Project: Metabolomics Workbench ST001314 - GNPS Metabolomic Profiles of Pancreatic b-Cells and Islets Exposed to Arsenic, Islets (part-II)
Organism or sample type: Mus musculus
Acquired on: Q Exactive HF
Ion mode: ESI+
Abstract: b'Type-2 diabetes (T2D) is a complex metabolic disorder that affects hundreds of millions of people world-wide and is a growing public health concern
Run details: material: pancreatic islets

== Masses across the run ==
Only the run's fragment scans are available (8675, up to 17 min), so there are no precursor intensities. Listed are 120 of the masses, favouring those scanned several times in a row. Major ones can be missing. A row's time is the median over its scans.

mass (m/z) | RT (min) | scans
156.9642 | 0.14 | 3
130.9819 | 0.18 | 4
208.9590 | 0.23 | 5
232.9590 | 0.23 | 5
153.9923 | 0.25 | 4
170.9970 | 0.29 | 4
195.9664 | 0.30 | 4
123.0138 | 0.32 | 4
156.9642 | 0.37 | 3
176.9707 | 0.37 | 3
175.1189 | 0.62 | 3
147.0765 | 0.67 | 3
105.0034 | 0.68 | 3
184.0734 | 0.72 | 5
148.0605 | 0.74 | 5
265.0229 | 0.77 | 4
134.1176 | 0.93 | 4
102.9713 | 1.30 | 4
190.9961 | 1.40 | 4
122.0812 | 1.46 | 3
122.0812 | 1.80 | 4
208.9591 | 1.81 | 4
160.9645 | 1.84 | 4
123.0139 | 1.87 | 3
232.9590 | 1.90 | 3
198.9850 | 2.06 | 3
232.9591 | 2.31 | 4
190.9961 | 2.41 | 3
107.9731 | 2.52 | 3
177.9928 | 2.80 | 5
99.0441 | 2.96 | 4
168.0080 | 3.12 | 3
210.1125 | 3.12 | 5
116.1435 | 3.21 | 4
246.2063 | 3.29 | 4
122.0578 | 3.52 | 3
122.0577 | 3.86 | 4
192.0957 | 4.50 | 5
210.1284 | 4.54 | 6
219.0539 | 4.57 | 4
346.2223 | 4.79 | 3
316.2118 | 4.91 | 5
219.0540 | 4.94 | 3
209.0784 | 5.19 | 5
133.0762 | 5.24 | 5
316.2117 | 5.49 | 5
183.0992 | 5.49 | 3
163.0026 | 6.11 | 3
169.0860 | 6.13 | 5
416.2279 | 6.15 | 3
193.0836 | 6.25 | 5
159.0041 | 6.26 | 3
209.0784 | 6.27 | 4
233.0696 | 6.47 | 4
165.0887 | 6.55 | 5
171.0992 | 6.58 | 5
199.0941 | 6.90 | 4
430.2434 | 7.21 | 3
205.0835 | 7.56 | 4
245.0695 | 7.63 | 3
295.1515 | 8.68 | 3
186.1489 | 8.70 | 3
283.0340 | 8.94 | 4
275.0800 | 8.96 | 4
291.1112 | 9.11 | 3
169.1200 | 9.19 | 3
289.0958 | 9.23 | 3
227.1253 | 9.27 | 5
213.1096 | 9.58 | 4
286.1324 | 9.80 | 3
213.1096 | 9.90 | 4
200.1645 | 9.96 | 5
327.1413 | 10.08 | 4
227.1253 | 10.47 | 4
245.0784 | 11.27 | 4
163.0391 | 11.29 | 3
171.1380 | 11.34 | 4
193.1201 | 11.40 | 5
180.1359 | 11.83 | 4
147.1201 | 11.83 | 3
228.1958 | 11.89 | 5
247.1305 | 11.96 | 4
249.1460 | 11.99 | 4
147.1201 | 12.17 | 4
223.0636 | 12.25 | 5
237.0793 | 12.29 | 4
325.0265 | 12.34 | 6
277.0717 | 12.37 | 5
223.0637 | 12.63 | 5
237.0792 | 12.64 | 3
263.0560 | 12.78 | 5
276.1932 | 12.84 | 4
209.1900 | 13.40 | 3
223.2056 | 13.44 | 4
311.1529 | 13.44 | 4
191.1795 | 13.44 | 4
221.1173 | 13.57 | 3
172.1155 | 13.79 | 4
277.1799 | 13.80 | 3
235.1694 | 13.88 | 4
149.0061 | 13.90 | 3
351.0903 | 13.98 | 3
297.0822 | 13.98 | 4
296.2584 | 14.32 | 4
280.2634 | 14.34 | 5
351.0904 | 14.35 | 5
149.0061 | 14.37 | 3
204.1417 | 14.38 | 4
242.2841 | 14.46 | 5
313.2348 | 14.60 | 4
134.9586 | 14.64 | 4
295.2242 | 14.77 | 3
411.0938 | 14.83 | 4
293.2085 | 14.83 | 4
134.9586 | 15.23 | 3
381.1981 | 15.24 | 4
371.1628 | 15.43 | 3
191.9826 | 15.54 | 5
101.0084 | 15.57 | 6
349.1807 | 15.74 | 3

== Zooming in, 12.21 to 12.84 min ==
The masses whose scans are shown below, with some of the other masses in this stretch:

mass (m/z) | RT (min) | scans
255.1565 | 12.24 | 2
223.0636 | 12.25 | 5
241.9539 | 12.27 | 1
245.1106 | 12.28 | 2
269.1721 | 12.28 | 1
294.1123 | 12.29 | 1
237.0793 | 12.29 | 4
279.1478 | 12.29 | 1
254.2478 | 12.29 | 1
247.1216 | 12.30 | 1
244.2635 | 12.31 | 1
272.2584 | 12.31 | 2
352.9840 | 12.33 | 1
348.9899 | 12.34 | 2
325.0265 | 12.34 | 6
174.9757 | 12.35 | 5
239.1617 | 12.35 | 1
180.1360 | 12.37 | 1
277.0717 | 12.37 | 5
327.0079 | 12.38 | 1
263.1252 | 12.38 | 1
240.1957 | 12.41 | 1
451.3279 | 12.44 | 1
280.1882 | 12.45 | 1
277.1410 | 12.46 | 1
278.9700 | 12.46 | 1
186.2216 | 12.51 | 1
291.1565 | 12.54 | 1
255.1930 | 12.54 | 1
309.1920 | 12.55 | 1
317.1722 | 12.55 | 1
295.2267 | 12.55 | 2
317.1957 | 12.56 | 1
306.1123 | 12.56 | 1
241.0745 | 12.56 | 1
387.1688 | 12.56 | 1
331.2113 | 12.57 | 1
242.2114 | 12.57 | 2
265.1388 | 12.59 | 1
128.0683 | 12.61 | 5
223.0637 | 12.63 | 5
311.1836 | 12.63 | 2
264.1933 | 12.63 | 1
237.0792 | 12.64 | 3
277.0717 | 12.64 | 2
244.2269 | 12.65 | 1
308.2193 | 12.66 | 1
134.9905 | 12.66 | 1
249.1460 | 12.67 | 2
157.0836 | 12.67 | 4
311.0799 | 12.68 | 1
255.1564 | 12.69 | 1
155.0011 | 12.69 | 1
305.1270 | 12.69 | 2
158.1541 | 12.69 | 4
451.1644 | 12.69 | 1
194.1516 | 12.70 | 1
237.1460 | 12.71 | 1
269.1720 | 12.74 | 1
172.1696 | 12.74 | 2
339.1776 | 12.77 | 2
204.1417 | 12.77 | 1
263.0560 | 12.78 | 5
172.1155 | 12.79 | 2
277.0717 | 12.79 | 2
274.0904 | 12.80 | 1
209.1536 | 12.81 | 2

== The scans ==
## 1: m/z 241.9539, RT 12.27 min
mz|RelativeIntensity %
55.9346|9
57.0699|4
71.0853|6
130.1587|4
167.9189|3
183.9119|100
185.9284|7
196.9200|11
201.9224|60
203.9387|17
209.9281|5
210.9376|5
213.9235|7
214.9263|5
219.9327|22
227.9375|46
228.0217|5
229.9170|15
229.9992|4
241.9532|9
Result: Reads as inorganic or metal-containing ion.

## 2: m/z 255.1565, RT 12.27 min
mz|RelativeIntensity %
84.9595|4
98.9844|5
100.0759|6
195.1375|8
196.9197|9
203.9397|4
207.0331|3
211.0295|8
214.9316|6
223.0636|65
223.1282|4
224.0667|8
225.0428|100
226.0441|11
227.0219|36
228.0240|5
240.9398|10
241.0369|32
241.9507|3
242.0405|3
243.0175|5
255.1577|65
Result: Reads as siloxane background ion.

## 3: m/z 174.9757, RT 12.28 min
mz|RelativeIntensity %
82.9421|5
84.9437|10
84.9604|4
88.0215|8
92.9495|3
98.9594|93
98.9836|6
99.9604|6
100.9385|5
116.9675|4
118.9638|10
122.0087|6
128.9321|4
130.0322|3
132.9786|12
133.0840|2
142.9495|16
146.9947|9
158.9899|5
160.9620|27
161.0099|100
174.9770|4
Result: Reads as inorganic or metal-containing ion.

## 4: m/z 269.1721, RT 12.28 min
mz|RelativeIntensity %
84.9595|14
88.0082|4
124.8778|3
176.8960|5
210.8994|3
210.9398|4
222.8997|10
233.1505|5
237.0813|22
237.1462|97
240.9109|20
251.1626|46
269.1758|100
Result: Losses from the precursor: H2O to 251.1626, CH4O to 237.1462. Formula: undetermined. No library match.

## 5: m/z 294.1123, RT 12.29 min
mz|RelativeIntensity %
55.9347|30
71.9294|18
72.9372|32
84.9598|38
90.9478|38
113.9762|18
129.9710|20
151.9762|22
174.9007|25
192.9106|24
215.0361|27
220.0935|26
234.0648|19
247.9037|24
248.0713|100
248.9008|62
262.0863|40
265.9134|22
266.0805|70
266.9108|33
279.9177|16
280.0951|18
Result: Probably not a sample metabolite as such: iron adduct ion, FeC11H26O5+.

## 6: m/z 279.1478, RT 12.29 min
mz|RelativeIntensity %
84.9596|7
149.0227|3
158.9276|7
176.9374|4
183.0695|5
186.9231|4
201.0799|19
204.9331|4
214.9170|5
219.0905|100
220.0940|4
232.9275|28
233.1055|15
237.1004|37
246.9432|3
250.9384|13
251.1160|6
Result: Losses from the precursor: C3H6 to 237.1004, C2H6O to 233.1055. Formula: undetermined. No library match.

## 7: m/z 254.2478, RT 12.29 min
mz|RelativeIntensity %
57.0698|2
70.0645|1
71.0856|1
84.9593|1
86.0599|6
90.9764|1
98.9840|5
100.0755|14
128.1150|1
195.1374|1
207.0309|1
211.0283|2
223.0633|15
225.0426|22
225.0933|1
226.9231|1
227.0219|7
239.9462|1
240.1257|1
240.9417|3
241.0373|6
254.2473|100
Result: Reads as siloxane background ion.

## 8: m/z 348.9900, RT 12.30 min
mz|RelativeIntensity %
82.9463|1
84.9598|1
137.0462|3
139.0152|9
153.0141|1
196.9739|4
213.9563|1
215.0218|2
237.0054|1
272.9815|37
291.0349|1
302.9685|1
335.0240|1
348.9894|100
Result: [M+Na]+ of C9H18Cl3O4P; probably Tris(1-chloro-2-propyl)phosphate, CC(CCl)OP(=O)(OC(C)CCl)OC(C)CCl or a near isomer.
Possible structures for C9H18Cl3O4P [M+Na]+ (probability): Tris(1-chloro-2-propyl)phosphate, CC(CCl)OP(=O)(OC(C)CCl)OC(C)CCl (0.48) | Tris(3-chloropropyl) phosphate, O=P(OCCCCl)(OCCCCl)OCCCCl (0.07) | bis(1-chloropropan-2-yl) 2-chloropropyl phosphate, CC(Cl)COP(=O)(OC(C)CCl)OC(C)CCl (0.06) | Tris(2-chloropropyl) phosphate, CC(Cl)COP(=O)(OCC(C)Cl)OCC(C)Cl (0.06) | other (0.33)

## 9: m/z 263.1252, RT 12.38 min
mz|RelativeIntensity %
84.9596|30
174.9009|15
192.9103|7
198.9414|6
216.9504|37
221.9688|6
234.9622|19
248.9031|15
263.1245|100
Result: Reads as inorganic or metal-containing ion.

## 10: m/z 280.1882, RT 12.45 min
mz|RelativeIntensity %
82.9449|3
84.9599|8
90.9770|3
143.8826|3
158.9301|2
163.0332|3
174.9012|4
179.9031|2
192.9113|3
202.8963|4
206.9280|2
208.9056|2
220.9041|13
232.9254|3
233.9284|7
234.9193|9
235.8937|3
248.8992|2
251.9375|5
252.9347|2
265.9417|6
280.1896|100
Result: The ion is C14H27NNaO3+. Another ion of the same compound would help confirm this.

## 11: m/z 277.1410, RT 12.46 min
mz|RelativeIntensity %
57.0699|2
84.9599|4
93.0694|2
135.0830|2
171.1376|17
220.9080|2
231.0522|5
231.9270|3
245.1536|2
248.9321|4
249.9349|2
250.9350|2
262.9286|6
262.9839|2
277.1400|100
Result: Formula: undetermined. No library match.

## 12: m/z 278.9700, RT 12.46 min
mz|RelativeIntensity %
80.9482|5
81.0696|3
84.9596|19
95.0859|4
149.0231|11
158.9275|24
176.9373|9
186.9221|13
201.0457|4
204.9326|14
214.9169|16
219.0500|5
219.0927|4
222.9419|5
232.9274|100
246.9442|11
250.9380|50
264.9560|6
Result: Reads as inorganic or metal-containing ion.

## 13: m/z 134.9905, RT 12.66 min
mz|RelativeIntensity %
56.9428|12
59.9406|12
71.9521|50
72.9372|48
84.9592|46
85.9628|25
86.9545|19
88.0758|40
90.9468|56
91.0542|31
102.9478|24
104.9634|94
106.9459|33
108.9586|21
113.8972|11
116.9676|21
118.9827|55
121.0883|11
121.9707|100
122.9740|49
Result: Reads as inorganic or metal-containing ion.

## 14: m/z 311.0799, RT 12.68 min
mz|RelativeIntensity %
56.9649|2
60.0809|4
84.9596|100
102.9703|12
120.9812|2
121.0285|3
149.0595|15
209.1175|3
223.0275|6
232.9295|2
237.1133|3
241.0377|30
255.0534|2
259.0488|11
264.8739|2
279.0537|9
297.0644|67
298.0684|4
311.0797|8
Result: Probably not a sample metabolite as such: calcium adduct ion, CaC13H19O6+.

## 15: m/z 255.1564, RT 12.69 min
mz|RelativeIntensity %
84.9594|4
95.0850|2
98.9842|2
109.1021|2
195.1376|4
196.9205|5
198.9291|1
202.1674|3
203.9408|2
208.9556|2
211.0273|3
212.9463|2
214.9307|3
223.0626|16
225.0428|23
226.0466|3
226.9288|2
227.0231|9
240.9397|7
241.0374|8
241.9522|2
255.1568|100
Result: Reads as siloxane background ion.

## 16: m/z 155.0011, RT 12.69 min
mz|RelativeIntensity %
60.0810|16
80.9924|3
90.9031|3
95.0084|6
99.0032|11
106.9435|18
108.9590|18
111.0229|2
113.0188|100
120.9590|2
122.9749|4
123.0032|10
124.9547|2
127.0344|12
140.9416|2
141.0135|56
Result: Losses from the precursor: C2H6O to 108.9590. Formula: undetermined. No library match.

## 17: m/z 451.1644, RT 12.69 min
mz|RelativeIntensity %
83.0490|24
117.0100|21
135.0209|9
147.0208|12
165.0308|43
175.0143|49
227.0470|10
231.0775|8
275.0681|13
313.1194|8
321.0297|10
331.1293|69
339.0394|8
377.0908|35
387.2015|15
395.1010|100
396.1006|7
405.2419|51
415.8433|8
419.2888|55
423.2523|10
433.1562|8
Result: Losses from the precursor: C4H8 to 395.1010. Formula: undetermined. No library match.

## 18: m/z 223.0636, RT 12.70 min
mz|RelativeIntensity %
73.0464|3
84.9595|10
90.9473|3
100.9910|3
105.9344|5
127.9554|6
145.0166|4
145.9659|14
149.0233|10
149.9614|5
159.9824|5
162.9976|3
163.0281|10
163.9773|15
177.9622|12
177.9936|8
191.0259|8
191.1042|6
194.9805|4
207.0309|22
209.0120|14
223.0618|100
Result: Losses from the precursor: C6H6 to 145.0166. Formula: undetermined. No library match.

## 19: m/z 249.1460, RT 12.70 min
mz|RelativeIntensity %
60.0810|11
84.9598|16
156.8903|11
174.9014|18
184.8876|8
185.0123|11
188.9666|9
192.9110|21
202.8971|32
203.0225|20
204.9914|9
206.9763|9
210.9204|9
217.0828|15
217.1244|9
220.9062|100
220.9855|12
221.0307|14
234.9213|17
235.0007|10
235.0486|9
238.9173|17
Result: Formula: undetermined. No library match.

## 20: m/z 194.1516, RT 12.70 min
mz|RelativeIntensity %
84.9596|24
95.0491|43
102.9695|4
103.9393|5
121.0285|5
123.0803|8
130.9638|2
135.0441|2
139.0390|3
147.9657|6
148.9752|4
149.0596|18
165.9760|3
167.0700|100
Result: The ion is C10H21NNaO+. Another ion of the same compound would help confirm this. Some main peaks are unassigned, so the spectrum may be mixed.

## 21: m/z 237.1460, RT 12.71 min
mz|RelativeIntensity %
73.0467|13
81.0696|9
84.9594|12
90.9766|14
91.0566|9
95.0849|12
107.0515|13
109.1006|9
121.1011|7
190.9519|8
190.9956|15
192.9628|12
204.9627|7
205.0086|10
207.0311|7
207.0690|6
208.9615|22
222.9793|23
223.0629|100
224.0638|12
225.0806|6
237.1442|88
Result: Reads as siloxane background ion.

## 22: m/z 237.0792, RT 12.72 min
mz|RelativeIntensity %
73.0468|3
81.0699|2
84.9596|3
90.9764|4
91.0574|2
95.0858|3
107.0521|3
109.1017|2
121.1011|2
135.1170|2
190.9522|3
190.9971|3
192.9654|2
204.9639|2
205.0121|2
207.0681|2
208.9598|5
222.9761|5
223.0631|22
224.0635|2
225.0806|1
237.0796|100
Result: Reads as siloxane background ion.

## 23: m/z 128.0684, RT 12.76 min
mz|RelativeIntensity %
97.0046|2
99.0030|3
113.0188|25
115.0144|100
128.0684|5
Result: The ion is C4H11NNaO2+. Another ion of the same compound would help confirm this. Some main peaks are unassigned, so the spectrum may be mixed.

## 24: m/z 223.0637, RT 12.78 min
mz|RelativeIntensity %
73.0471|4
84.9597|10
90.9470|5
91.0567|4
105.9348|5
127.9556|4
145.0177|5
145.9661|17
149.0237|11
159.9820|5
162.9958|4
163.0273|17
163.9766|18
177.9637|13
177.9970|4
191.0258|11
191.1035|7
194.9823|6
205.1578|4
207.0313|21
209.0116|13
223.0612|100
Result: Losses from the precursor: C6H6 to 145.0177. Formula: undetermined. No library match.

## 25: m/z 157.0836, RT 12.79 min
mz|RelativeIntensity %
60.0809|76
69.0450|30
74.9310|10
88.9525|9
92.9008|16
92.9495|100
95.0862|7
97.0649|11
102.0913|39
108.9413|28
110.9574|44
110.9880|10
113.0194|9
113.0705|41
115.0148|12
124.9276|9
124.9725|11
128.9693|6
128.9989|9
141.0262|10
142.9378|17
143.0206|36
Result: Tentative composition C6H14NaO3+. The call may need more than this one scan.

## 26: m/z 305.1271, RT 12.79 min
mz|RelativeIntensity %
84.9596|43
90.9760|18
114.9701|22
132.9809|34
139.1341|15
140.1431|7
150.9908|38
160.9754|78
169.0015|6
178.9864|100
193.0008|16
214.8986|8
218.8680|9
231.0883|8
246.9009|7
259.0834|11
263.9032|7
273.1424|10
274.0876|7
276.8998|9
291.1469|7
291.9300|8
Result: Formula: undetermined. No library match.

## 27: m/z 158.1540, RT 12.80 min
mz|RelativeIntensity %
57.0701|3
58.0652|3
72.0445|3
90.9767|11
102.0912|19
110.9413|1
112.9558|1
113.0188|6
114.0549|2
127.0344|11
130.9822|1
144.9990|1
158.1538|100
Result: Tentative composition C9H20NO+.

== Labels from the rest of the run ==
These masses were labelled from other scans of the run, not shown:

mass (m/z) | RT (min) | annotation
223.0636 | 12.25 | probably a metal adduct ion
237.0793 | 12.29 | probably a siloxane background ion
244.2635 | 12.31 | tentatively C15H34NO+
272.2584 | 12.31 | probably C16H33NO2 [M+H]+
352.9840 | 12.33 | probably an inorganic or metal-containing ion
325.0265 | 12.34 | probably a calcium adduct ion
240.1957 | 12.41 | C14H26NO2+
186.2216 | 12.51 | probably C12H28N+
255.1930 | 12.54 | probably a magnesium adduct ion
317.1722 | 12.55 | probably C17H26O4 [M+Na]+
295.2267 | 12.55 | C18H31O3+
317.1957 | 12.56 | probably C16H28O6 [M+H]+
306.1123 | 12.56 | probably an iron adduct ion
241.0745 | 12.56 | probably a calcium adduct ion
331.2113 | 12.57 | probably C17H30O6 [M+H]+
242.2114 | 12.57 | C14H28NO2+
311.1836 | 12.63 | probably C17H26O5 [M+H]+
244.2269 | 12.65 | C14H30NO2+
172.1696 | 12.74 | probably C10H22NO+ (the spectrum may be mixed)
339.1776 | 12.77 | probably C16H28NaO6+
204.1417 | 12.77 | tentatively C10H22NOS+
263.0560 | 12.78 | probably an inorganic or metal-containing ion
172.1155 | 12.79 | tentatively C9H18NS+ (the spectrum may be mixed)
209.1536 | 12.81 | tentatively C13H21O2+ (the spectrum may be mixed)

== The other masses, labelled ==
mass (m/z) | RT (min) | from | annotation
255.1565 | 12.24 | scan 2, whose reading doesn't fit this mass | unknown
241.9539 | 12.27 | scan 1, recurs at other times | probably an inorganic or metal-containing ion (perhaps background, or a peak's tail)
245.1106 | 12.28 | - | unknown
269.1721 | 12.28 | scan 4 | unknown
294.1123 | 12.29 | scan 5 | probably an iron adduct ion
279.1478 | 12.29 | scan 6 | unknown
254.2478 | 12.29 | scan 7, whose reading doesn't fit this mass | unknown
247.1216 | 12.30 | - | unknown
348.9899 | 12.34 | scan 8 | likely Tris(1-chloro-2-propyl)phosphate or an isomer, C9H18Cl3O4P [M+Na]+, usually a lab contaminant
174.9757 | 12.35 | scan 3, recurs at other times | probably an inorganic or metal-containing ion (perhaps background, or a peak's tail)
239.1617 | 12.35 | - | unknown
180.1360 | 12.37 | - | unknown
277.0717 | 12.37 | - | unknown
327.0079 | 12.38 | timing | probably [M+H]+ of the molecule that gives 348.9899 (likely Tris(1-chloro-2-propyl)phosphate or an isomer), usually a lab contaminant
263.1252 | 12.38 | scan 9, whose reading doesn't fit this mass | unknown
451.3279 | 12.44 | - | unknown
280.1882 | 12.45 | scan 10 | probably C14H27NNaO3+
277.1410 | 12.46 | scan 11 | unknown
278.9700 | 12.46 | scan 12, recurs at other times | probably an inorganic or metal-containing ion (perhaps background, or a peak's tail)
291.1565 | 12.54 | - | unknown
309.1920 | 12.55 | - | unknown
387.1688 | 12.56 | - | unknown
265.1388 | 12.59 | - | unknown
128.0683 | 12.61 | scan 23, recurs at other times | probably C4H11NNaO2+ (the spectrum may be mixed) (perhaps background, or a peak's tail)
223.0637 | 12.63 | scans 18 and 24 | unknown
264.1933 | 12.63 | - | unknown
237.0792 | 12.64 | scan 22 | probably a siloxane background ion
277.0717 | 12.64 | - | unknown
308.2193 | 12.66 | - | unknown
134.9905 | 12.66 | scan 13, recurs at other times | probably an inorganic or metal-containing ion (perhaps background, or a peak's tail)
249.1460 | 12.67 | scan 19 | unknown
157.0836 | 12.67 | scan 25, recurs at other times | tentatively C6H14NaO3+ (perhaps background, or a peak's tail)
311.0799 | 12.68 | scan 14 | probably a calcium adduct ion
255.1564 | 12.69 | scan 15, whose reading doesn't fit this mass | unknown
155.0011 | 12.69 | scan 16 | unknown
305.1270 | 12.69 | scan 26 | unknown
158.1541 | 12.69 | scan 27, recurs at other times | tentatively C9H20NO+ (perhaps background, or a peak's tail)
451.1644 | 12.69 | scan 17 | unknown
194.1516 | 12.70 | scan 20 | probably C10H21NNaO+ (the spectrum may be mixed)
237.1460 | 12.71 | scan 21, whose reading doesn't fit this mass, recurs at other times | unknown (perhaps background, or a peak's tail)
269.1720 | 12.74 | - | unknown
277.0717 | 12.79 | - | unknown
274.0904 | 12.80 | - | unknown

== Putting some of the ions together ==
- At 12.34 min, 2 masses probably come from one molecule, likely Tris(1-chloro-2-propyl)phosphate or an isomer (C9H18Cl3O4P), usually a lab contaminant: 348.9899 [M+Na]+ and 327.0079 [M+H]+.